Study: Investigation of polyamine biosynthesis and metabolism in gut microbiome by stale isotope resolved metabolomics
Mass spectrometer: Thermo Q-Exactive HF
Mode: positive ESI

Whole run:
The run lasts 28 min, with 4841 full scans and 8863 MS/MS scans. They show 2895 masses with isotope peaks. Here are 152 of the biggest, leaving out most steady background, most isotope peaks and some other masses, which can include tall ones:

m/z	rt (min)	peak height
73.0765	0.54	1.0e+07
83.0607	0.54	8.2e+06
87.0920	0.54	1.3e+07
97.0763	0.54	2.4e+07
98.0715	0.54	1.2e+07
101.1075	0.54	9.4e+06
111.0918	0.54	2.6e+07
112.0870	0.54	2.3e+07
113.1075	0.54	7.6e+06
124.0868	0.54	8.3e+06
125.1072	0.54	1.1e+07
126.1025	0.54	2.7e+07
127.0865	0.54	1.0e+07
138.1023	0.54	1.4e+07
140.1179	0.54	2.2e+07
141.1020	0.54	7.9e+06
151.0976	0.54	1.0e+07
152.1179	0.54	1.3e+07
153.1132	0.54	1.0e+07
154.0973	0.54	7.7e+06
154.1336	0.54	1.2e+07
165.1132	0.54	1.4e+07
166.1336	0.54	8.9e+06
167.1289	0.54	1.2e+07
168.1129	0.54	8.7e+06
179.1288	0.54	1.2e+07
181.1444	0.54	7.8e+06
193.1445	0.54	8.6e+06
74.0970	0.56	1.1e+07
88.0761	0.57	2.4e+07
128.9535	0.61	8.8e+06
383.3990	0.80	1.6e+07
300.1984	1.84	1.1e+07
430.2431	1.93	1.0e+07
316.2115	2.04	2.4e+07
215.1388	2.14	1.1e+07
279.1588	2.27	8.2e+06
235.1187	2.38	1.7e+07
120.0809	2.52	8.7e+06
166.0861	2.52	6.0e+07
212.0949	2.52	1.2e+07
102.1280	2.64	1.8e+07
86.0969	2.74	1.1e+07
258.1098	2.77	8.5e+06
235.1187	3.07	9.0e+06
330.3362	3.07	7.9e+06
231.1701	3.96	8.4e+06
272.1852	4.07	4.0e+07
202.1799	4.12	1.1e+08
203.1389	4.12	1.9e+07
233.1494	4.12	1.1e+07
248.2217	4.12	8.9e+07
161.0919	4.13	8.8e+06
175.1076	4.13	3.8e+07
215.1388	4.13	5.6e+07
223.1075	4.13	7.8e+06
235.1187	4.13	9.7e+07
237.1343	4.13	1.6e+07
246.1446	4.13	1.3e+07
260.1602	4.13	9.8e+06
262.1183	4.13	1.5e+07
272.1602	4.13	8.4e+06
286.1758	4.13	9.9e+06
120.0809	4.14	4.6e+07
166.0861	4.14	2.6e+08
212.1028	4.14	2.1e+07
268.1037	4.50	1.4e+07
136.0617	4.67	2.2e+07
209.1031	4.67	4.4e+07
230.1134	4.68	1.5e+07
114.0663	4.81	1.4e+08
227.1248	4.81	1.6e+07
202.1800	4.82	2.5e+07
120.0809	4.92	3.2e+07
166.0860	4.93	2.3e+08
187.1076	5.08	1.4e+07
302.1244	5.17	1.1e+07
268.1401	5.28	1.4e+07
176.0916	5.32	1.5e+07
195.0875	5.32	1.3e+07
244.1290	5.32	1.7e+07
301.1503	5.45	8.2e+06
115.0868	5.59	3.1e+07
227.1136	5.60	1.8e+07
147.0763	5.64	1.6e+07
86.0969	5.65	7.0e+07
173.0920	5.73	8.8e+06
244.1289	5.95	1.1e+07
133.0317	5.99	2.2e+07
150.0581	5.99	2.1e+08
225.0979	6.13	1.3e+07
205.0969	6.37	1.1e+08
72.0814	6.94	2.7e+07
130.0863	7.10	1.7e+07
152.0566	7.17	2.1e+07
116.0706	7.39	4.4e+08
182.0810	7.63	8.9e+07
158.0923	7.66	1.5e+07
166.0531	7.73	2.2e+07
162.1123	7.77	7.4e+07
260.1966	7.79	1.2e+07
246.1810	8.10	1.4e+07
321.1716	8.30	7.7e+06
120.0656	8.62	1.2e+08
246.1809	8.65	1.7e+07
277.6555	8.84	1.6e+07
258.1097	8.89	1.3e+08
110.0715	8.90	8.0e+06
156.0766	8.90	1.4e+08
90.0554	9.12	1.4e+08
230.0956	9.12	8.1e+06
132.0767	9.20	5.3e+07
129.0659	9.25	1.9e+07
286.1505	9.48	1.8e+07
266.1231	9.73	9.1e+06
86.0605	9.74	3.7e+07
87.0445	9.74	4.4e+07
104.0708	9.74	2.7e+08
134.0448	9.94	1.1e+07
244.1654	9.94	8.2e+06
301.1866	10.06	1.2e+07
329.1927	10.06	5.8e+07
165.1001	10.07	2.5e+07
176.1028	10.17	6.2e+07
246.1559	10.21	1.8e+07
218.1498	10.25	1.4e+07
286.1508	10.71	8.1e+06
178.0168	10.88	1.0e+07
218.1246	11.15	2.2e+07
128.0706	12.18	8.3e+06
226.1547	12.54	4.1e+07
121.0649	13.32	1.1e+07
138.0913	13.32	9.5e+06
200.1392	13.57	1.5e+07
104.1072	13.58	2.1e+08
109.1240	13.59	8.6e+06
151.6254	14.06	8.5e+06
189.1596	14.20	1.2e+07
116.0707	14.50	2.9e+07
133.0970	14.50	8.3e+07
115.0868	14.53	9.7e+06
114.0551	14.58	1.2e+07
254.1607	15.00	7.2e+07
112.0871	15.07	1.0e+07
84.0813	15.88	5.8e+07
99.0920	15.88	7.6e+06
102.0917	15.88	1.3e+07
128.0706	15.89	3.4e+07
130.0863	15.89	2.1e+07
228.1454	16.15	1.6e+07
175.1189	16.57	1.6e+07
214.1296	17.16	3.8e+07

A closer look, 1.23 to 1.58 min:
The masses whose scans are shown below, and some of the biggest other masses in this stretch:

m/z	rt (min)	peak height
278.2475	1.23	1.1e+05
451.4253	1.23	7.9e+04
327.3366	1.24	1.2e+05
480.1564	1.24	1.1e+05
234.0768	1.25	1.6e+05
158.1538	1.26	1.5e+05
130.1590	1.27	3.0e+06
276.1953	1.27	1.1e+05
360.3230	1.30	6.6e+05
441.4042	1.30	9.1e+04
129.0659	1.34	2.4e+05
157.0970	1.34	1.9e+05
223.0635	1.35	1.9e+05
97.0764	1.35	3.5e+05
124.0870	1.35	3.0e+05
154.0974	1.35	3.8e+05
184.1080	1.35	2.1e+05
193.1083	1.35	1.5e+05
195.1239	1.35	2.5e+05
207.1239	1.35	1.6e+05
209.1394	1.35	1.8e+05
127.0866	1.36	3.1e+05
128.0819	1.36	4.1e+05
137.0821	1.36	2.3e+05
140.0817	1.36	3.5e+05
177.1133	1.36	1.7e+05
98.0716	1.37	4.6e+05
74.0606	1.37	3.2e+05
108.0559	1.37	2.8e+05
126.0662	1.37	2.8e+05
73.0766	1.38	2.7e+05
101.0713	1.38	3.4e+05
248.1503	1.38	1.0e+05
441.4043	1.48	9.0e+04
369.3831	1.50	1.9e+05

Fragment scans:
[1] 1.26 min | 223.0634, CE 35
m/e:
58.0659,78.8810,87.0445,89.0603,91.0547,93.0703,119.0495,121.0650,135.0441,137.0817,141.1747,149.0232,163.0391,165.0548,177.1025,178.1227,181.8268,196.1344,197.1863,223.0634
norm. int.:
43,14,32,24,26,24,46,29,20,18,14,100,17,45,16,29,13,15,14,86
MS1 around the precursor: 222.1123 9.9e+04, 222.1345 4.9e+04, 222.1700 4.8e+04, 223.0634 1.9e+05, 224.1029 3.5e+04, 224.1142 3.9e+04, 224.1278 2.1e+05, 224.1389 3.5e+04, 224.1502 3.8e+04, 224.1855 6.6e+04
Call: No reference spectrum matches. Formula: undetermined. By mass alone: 121.0650 C8H9O+, 93.0703 C7H9+, 91.0547 C7H7+, 89.0603 C4H9O2+, 87.0445 C4H7O2+.

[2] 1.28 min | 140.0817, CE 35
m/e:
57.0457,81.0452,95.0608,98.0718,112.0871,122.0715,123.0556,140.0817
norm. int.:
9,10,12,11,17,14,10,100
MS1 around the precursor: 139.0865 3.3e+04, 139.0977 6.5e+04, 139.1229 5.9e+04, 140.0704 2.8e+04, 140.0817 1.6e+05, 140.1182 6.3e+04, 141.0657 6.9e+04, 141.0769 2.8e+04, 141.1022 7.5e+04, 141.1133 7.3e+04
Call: C6H10N3O+; most likely C6H9N3O as [M+H]+. No structure assigned.
Peak assignments:
57.0457: C2H5N2+ (loss of C4H5NO)
81.0452: C4H5N2+ (loss of C2H5NO)
95.0608: C5H7N2+ (loss of CH3NO)
98.0718: C4H8N3+ (loss of C2H2O)
112.0871: C5H10N3+ (loss of CO)
122.0715: C6H8N3+ (loss of H2O)
123.0556: C6H7N2O+ (loss of NH3)
140.0817: precursor
Candidates for C6H9N3O [M+H]+, with the chance of each:
N-[2-(1H-imidazol-5-yl)ethyl]formamide, O=CNCCc1cnc[nH]1 0.20
4-Amino-5-hydroxymethyl-2-methylpyrimidine, Cc1ncc(CO)c(=N)[nH]1 0.16
histidinal, NC(C=O)Cc1c[nH]cn1 0.06
other 0.58

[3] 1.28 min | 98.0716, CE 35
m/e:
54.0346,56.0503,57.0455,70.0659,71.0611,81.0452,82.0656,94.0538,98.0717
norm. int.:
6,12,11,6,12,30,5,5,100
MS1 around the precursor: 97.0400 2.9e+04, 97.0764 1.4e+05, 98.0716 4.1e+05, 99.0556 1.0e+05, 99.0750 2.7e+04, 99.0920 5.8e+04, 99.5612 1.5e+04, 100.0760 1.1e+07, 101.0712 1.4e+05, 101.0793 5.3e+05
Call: Ion formula C4H8N3+; adduct and structure open.
Peak assignments:
54.0346: C3H4N+ (loss of CH4N2)
56.0503: C3H6N+ (loss of CH2N2)
57.0455: C2H5N2+ (loss of C2H3N)
71.0611: C3H7N2+ (loss of HCN)
81.0452: C4H5N2+ (loss of NH3)
98.0717: precursor

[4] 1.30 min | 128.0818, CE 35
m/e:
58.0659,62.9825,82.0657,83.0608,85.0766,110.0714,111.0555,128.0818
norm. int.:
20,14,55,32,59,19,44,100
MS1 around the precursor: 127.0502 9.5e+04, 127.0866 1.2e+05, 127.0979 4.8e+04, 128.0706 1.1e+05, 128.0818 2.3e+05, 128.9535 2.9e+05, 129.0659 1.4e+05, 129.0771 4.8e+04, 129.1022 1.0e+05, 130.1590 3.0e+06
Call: Ion formula C5H10N3O+; adduct and structure open.
Peak assignments:
58.0659: C3H8N+ (loss of C2H2N2O)
83.0608: C4H7N2+ (loss of CH3NO)
85.0766: C4H9N2+ (loss of HNCO)
110.0714: C5H8N3+ (loss of H2O)
111.0555: C5H7N2O+ (loss of NH3)
128.0818: precursor

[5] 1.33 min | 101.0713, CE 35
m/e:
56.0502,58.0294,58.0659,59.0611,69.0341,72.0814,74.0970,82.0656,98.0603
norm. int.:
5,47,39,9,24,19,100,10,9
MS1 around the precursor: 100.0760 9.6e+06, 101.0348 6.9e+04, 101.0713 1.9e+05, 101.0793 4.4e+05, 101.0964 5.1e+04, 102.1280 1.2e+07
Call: Tentative composition C4H9N2O+. The spectrum may be mixed.

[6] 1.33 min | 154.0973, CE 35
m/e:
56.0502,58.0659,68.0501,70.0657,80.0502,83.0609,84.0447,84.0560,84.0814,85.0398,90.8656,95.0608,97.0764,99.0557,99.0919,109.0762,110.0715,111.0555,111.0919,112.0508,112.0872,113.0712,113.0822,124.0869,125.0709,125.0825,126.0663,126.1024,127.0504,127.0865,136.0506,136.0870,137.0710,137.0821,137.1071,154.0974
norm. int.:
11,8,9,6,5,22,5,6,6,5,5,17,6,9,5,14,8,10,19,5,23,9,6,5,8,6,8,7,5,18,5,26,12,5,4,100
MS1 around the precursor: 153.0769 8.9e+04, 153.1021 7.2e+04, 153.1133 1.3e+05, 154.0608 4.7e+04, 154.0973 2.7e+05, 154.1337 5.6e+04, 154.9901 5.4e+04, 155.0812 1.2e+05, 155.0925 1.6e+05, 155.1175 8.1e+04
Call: Ion formula C7H12N3O+; adduct and structure open.
Peak assignments:
56.0502: C3H6N+ (loss of C4H6N2O)
58.0659: C3H8N+ (loss of C4H4N2O)
68.0501: C4H6N+ (loss of C3H6N2O)
70.0657: C4H8N+ (loss of C3H4N2O)
80.0502: C5H6N+ (loss of C2H6N2O)
83.0609: C4H7N2+ (loss of C3H5NO)
84.0447: C4H6NO+ (loss of C3H6N2)
84.0560: C3H6N3+ (loss of C4H6O)
84.0814: C5H10N+ (loss of C2H2N2O)
85.0398: C3H5N2O+ (loss of C4H7N)
95.0608: C5H7N2+ (loss of C2H5NO)
97.0764: C5H9N2+ (loss of C2H3NO)
99.0557: C4H7N2O+ (loss of C3H5N)
99.0919: C5H11N2+ (loss of C2HNO)
109.0762: C6H9N2+ (loss of CH3NO)
110.0715: C5H8N3+ (loss of C2H4O)
111.0555: C5H7N2O+ (loss of C2H5N)
111.0919: C6H11N2+ (loss of HNCO)
112.0508: C4H6N3O+ (loss of C3H6)
112.0872: C5H10N3+ (loss of C2H2O)
113.0712: C5H9N2O+ (loss of C2H3N)
124.0869: C6H10N3+ (loss of CH2O)
125.0709: C6H9N2O+ (loss of CH3N)
126.0663: C5H8N3O+ (loss of C2H4)
126.1024: C6H12N3+ (loss of CO)
127.0865: C6H11N2O+ (loss of HCN)
136.0870: C7H10N3+ (loss of H2O)
137.0710: C7H9N2O+ (loss of NH3)
154.0974: precursor

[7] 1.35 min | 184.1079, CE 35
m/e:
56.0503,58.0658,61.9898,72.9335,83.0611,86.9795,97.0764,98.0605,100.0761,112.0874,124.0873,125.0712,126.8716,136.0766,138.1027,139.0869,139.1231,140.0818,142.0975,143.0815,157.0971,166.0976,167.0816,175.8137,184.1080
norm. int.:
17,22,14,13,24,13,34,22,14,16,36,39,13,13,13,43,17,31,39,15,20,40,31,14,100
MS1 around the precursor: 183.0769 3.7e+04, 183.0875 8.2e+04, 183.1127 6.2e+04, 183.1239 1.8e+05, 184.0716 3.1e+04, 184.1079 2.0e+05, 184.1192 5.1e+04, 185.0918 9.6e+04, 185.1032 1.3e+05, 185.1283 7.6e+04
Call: Ion formula C8H14N3O2+; adduct and structure open.
Peak assignments:
56.0503: C3H6N+
58.0658: C3H8N+
83.0611: C4H7N2+
97.0764: C5H9N2+ (loss of C3H5NO2)
98.0605: C5H8NO+ (loss of C3H6N2O)
100.0761: C5H10NO+ (loss of C3H4N2O)
112.0874: C5H10N3+ (loss of C3H4O2)
124.0873: C6H10N3+ (loss of C2H4O2)
125.0712: C6H9N2O+ (loss of C2H5NO)
138.1027: C7H12N3+ (loss of CH2O2)
139.0869: C7H11N2O+ (loss of CH3NO)
140.0818: C6H10N3O+ (loss of C2H4O)
142.0975: C6H12N3O+ (loss of C2H2O)
143.0815: C6H11N2O2+ (loss of C2H3N)
157.0971: C7H13N2O2+ (loss of HCN)
166.0976: C8H12N3O+ (loss of H2O)
167.0816: C8H11N2O2+ (loss of NH3)
184.1080: precursor

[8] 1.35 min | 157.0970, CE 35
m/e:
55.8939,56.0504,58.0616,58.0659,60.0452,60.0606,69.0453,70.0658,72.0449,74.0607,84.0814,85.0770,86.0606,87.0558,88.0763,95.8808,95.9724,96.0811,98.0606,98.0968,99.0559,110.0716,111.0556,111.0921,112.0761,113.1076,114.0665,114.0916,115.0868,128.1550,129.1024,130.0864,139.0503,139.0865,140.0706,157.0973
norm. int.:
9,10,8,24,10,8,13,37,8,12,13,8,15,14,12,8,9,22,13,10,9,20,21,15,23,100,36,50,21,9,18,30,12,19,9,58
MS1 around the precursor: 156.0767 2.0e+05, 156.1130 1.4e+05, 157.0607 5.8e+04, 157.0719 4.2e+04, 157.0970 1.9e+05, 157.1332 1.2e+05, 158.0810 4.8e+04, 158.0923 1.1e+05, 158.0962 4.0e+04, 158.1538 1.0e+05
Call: Ion formula C7H13N2O2+; adduct and structure open.
Peak assignments:
56.0504: C3H6N+
58.0659: C3H8N+ (loss of C4H5NO2)
60.0452: C2H6NO+ (loss of C5H7NO)
69.0453: C3H5N2+ (loss of C4H8O2)
70.0658: C4H8N+ (loss of C3H5NO2)
72.0449: C3H6NO+ (loss of C4H7NO)
74.0607: C3H8NO+ (loss of C4H5NO)
84.0814: C5H10N+ (loss of C2H3NO2)
85.0770: C4H9N2+ (loss of C3H4O2)
86.0606: C4H8NO+ (loss of C3H5NO)
87.0558: C3H7N2O+ (loss of C4H6O)
88.0763: C4H10NO+ (loss of C3H3NO)
96.0811: C6H10N+ (loss of CH3NO2)
98.0606: C5H8NO+ (loss of C2H5NO)
98.0968: C6H12N+ (loss of CHNO2)
99.0559: C4H7N2O+ (loss of C3H6O)
111.0556: C5H7N2O+ (loss of C2H6O)
111.0921: C6H11N2+ (loss of CH2O2)
112.0761: C6H10NO+ (loss of CH3NO)
113.1076: C6H13N2+ (loss of CO2)
114.0916: C6H12NO+ (loss of HNCO)
115.0868: C5H11N2O+ (loss of C2H2O)
129.1024: C6H13N2O+ (loss of CO)
130.0864: C6H12NO2+ (loss of HCN)
139.0865: C7H11N2O+ (loss of H2O)
140.0706: C7H10NO2+ (loss of NH3)
157.0973: precursor

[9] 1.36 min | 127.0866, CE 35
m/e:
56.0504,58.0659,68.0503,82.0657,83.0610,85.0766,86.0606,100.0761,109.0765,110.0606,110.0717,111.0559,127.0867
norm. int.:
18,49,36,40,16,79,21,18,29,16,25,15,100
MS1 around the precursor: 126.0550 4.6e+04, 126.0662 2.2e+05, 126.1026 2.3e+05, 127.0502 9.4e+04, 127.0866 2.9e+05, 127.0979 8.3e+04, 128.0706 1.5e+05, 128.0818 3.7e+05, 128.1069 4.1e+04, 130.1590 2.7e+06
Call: Ion formula C6H11N2O+; adduct and structure open.
Peak assignments:
56.0504: C3H6N+ (loss of C3H5NO)
58.0659: C3H8N+ (loss of C3H3NO)
68.0503: C4H6N+ (loss of C2H5NO)
82.0657: C5H8N+ (loss of CH3NO)
83.0610: C4H7N2+ (loss of C2H4O)
85.0766: C4H9N2+ (loss of C2H2O)
86.0606: C4H8NO+ (loss of C2H3N)
100.0761: C5H10NO+ (loss of HCN)
109.0765: C6H9N2+ (loss of H2O)
110.0606: C6H8NO+ (loss of NH3)
111.0559: C5H7N2O+ (loss of CH4)
127.0867: precursor

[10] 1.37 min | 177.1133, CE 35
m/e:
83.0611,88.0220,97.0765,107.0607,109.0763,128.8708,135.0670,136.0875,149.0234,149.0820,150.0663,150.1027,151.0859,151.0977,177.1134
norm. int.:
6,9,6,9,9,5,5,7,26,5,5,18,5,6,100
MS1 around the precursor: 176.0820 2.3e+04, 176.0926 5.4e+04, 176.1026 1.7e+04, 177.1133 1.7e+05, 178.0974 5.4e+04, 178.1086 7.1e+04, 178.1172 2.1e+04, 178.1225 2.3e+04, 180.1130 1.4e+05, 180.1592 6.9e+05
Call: Tentative composition C9H13N4+. The call may need more than this one scan.
Peak assignments:
83.0611: C4H7N2+ (loss of C5H6N2)
97.0765: C5H9N2+ (loss of C4H4N2)
107.0607: C6H7N2+ (loss of C3H6N2)
109.0763: C6H9N2+ (loss of C3H4N2)
135.0670: C6H7N4+ (loss of C3H6)
136.0875: C7H10N3+ (loss of C2H3N)
149.0820: C7H9N4+ (loss of C2H4)
150.1027: C8H12N3+ (loss of HCN)
151.0977: C7H11N4+ (loss of C2H2)
177.1134: precursor

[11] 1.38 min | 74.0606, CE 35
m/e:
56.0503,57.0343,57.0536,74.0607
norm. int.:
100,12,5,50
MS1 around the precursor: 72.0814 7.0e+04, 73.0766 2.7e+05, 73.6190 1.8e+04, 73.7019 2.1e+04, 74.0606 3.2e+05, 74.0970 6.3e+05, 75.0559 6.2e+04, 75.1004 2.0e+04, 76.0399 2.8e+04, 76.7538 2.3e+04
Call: Ion formula C3H8NO+; adduct and structure open. The spectrum may be mixed.
Peak assignments:
56.0503: C3H6N+ (loss of H2O)
57.0343: C3H5O+ (loss of NH3)
74.0607: precursor
Candidates for C3H7NO [M+H]+, with the chance of each:
N-Methylacetamide, CNC(C)=O 0.17
Acetone oxime, CC(C)=NO 0.07
3-methylaziridin-2-ol, CC1NC1O 0.04
Oxazolidine, C1COCN1 0.03
other 0.69

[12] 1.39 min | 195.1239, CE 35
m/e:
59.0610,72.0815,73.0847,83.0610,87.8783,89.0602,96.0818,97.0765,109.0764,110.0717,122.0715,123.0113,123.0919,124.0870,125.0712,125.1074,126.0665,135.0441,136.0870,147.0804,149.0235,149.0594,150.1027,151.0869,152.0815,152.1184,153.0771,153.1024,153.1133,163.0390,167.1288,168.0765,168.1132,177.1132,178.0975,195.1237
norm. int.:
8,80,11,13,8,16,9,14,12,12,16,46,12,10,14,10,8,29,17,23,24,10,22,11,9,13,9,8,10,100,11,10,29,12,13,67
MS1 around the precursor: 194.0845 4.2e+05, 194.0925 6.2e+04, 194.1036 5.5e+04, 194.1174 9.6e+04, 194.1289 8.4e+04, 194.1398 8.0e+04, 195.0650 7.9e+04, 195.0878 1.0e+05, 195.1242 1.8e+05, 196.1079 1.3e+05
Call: Tentative composition C9H15N4O+. The spectrum may be mixed.
Peak assignments:
59.0610: C2H7N2+
72.0815: C4H10N+
83.0610: C4H7N2+
96.0818: C6H10N+ (loss of C3H5N3O)
97.0765: C5H9N2+ (loss of C4H6N2O)
109.0764: C6H9N2+ (loss of C3H6N2O)
110.0717: C5H8N3+ (loss of C4H7NO)
122.0715: C6H8N3+ (loss of C3H7NO)
123.0919: C7H11N2+ (loss of C2H4N2O)
124.0870: C6H10N3+ (loss of C3H5NO)
125.0712: C6H9N2O+ (loss of C3H6N2)
125.1074: C7H13N2+ (loss of C2H2N2O)
126.0665: C5H8N3O+ (loss of C4H7N)
136.0870: C7H10N3+ (loss of C2H5NO)
147.0804: C8H9N3+•
149.0594: C7H7N3O+•
150.1027: C8H12N3+ (loss of CH3NO)
151.0869: C8H11N2O+ (loss of CH4N2)
152.0815: C7H10N3O+ (loss of C2H5N)
152.1184: C8H14N3+ (loss of HNCO)
153.0771: C6H9N4O+ (loss of C3H6)
153.1024: C8H13N2O+ (loss of CH2N2)
153.1133: C7H13N4+ (loss of C2H2O)
167.1288: C8H15N4+ (loss of CO)
168.1132: C8H14N3O+ (loss of HCN)
178.0975: C9H12N3O+ (loss of NH3)
195.1237: precursor

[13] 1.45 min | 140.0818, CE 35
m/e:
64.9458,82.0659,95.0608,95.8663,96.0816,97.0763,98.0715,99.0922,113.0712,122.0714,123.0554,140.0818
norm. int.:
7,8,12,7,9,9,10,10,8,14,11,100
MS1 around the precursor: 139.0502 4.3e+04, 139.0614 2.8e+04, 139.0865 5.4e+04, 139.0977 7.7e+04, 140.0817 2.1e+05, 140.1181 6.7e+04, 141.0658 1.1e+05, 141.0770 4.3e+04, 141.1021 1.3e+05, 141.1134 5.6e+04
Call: [M+H]+ of C6H9N3O; best candidate, uncertain: 4-Amino-5-hydroxymethyl-2-methylpyrimidine, Cc1ncc(CO)c(=N)[nH]1.
Peak assignments:
82.0659: C5H8N+ (loss of CH2N2O)
95.0608: C5H7N2+ (loss of CH3NO)
97.0763: C5H9N2+ (loss of HNCO)
98.0715: C4H8N3+ (loss of C2H2O)
113.0712: C5H9N2O+ (loss of HCN)
122.0714: C6H8N3+ (loss of H2O)
123.0554: C6H7N2O+ (loss of NH3)
140.0818: precursor
Candidates for C6H9N3O [M+H]+, with the chance of each:
4-Amino-5-hydroxymethyl-2-methylpyrimidine, Cc1ncc(CO)c(=N)[nH]1 0.59
other 0.41

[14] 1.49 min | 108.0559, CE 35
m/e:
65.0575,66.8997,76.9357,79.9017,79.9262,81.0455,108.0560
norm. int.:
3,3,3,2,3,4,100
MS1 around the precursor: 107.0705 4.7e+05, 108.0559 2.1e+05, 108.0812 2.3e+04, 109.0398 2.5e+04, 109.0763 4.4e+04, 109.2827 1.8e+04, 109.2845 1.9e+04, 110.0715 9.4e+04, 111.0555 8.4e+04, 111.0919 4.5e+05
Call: Tentative composition C5H6N3+. This ion alone may not settle the call.

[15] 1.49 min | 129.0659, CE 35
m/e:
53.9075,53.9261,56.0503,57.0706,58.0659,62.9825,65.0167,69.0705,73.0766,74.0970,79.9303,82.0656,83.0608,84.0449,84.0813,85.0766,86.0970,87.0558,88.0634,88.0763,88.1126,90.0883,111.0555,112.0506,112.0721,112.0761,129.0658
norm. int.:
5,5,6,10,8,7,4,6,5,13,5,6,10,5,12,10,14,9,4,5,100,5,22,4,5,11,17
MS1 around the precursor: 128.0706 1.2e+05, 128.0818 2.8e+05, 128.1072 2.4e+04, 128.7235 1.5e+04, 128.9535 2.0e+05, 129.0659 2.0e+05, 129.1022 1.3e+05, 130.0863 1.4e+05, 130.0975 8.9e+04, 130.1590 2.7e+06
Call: Tentative composition C5H9N2O2+. The spectrum may be mixed.

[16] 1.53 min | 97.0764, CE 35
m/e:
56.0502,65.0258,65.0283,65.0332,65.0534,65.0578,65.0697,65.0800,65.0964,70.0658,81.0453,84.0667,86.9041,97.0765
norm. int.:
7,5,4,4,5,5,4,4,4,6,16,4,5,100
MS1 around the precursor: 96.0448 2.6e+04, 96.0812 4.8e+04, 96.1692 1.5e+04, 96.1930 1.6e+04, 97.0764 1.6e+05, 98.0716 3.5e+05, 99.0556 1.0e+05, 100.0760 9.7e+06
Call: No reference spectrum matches. Formula: undetermined. Mass differences fit HCN to 70.0658. By mass alone: 81.0453 C4H5N2+, 70.0658 C4H8N+.

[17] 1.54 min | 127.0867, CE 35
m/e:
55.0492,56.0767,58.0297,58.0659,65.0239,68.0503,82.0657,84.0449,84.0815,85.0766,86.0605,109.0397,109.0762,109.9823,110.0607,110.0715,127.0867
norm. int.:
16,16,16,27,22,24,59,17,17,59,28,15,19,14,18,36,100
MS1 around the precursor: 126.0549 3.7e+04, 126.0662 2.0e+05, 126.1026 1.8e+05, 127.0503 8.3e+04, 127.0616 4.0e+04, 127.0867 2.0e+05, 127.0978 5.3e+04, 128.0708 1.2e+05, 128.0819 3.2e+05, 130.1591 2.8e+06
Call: Tentative composition C6H11N2O+.
Peak assignments:
58.0297: C2H4NO+ (loss of C4H7N)
58.0659: C3H8N+ (loss of C3H3NO)
68.0503: C4H6N+ (loss of C2H5NO)
82.0657: C5H8N+ (loss of CH3NO)
84.0449: C4H6NO+ (loss of C2H5N)
84.0815: C5H10N+ (loss of HNCO)
85.0766: C4H9N2+ (loss of C2H2O)
86.0605: C4H8NO+ (loss of C2H3N)
109.0762: C6H9N2+ (loss of H2O)
110.0607: C6H8NO+ (loss of NH3)
127.0867: precursor

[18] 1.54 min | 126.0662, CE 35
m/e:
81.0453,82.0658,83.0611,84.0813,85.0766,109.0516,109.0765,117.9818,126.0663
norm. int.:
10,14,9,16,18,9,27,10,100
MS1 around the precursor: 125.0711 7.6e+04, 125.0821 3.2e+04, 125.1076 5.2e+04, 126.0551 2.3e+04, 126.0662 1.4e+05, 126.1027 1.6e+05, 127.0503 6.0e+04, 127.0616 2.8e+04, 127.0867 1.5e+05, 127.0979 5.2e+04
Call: Ion formula C5H8N3O+; adduct and structure open. This scan alone may not settle the call. The spectrum may be mixed.

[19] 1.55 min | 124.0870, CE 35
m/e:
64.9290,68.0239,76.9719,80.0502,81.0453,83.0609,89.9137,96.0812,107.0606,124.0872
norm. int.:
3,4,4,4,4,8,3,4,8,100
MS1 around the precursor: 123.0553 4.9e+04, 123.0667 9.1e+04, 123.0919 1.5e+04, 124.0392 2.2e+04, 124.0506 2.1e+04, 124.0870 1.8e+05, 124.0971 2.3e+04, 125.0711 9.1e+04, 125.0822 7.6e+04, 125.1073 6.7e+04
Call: Ion formula C6H10N3+; adduct and structure open.
Peak assignments:
80.0502: C5H6N+ (loss of CH4N2)
81.0453: C4H5N2+ (loss of C2H5N)
83.0609: C4H7N2+ (loss of C2H3N)
107.0606: C6H7N2+ (loss of NH3)
124.0872: precursor

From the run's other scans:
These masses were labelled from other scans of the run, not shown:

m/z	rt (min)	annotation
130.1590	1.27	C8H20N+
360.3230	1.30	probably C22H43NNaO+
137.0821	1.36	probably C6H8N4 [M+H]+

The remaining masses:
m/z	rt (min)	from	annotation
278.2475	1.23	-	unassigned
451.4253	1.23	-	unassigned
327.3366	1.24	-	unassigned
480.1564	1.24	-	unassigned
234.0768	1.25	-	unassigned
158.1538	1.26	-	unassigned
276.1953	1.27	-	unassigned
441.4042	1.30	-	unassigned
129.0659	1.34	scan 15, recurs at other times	tentatively C5H9N2O2+ (the spectrum may be mixed) (perhaps background, or a peak's tail)
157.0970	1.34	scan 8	C7H13N2O2+
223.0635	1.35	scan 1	unassigned
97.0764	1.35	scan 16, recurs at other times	unassigned (perhaps background, or a peak's tail)
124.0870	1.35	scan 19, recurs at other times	C6H10N3+ (perhaps background, or a peak's tail)
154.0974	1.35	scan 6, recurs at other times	C7H12N3O+ (perhaps background, or a peak's tail)
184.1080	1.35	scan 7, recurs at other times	C8H14N3O2+ (perhaps background, or a peak's tail)
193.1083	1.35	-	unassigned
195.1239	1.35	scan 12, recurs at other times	tentatively C9H15N4O+ (the spectrum may be mixed) (perhaps background, or a peak's tail)
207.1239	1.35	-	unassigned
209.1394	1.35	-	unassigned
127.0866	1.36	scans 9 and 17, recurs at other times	C6H11N2O+ (perhaps background, or a peak's tail)
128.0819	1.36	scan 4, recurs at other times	C5H10N3O+ (perhaps background, or a peak's tail)
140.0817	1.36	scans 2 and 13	tentatively 4-Amino-5-hydroxymethyl-2-methylpyrimidine, C6H9N3O [M+H]+
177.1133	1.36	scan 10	tentatively C9H13N4+
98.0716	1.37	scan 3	C4H8N3+
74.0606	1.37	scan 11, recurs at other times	C3H8NO+ (the spectrum may be mixed) (perhaps background, or a peak's tail)
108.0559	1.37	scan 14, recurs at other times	tentatively C5H6N3+ (perhaps background, or a peak's tail)
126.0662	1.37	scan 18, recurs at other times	probably C5H8N3O+ (the spectrum may be mixed) (perhaps background, or a peak's tail)
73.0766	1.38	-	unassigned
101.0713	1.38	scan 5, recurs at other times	tentatively C4H9N2O+ (the spectrum may be mixed) (perhaps background, or a peak's tail)
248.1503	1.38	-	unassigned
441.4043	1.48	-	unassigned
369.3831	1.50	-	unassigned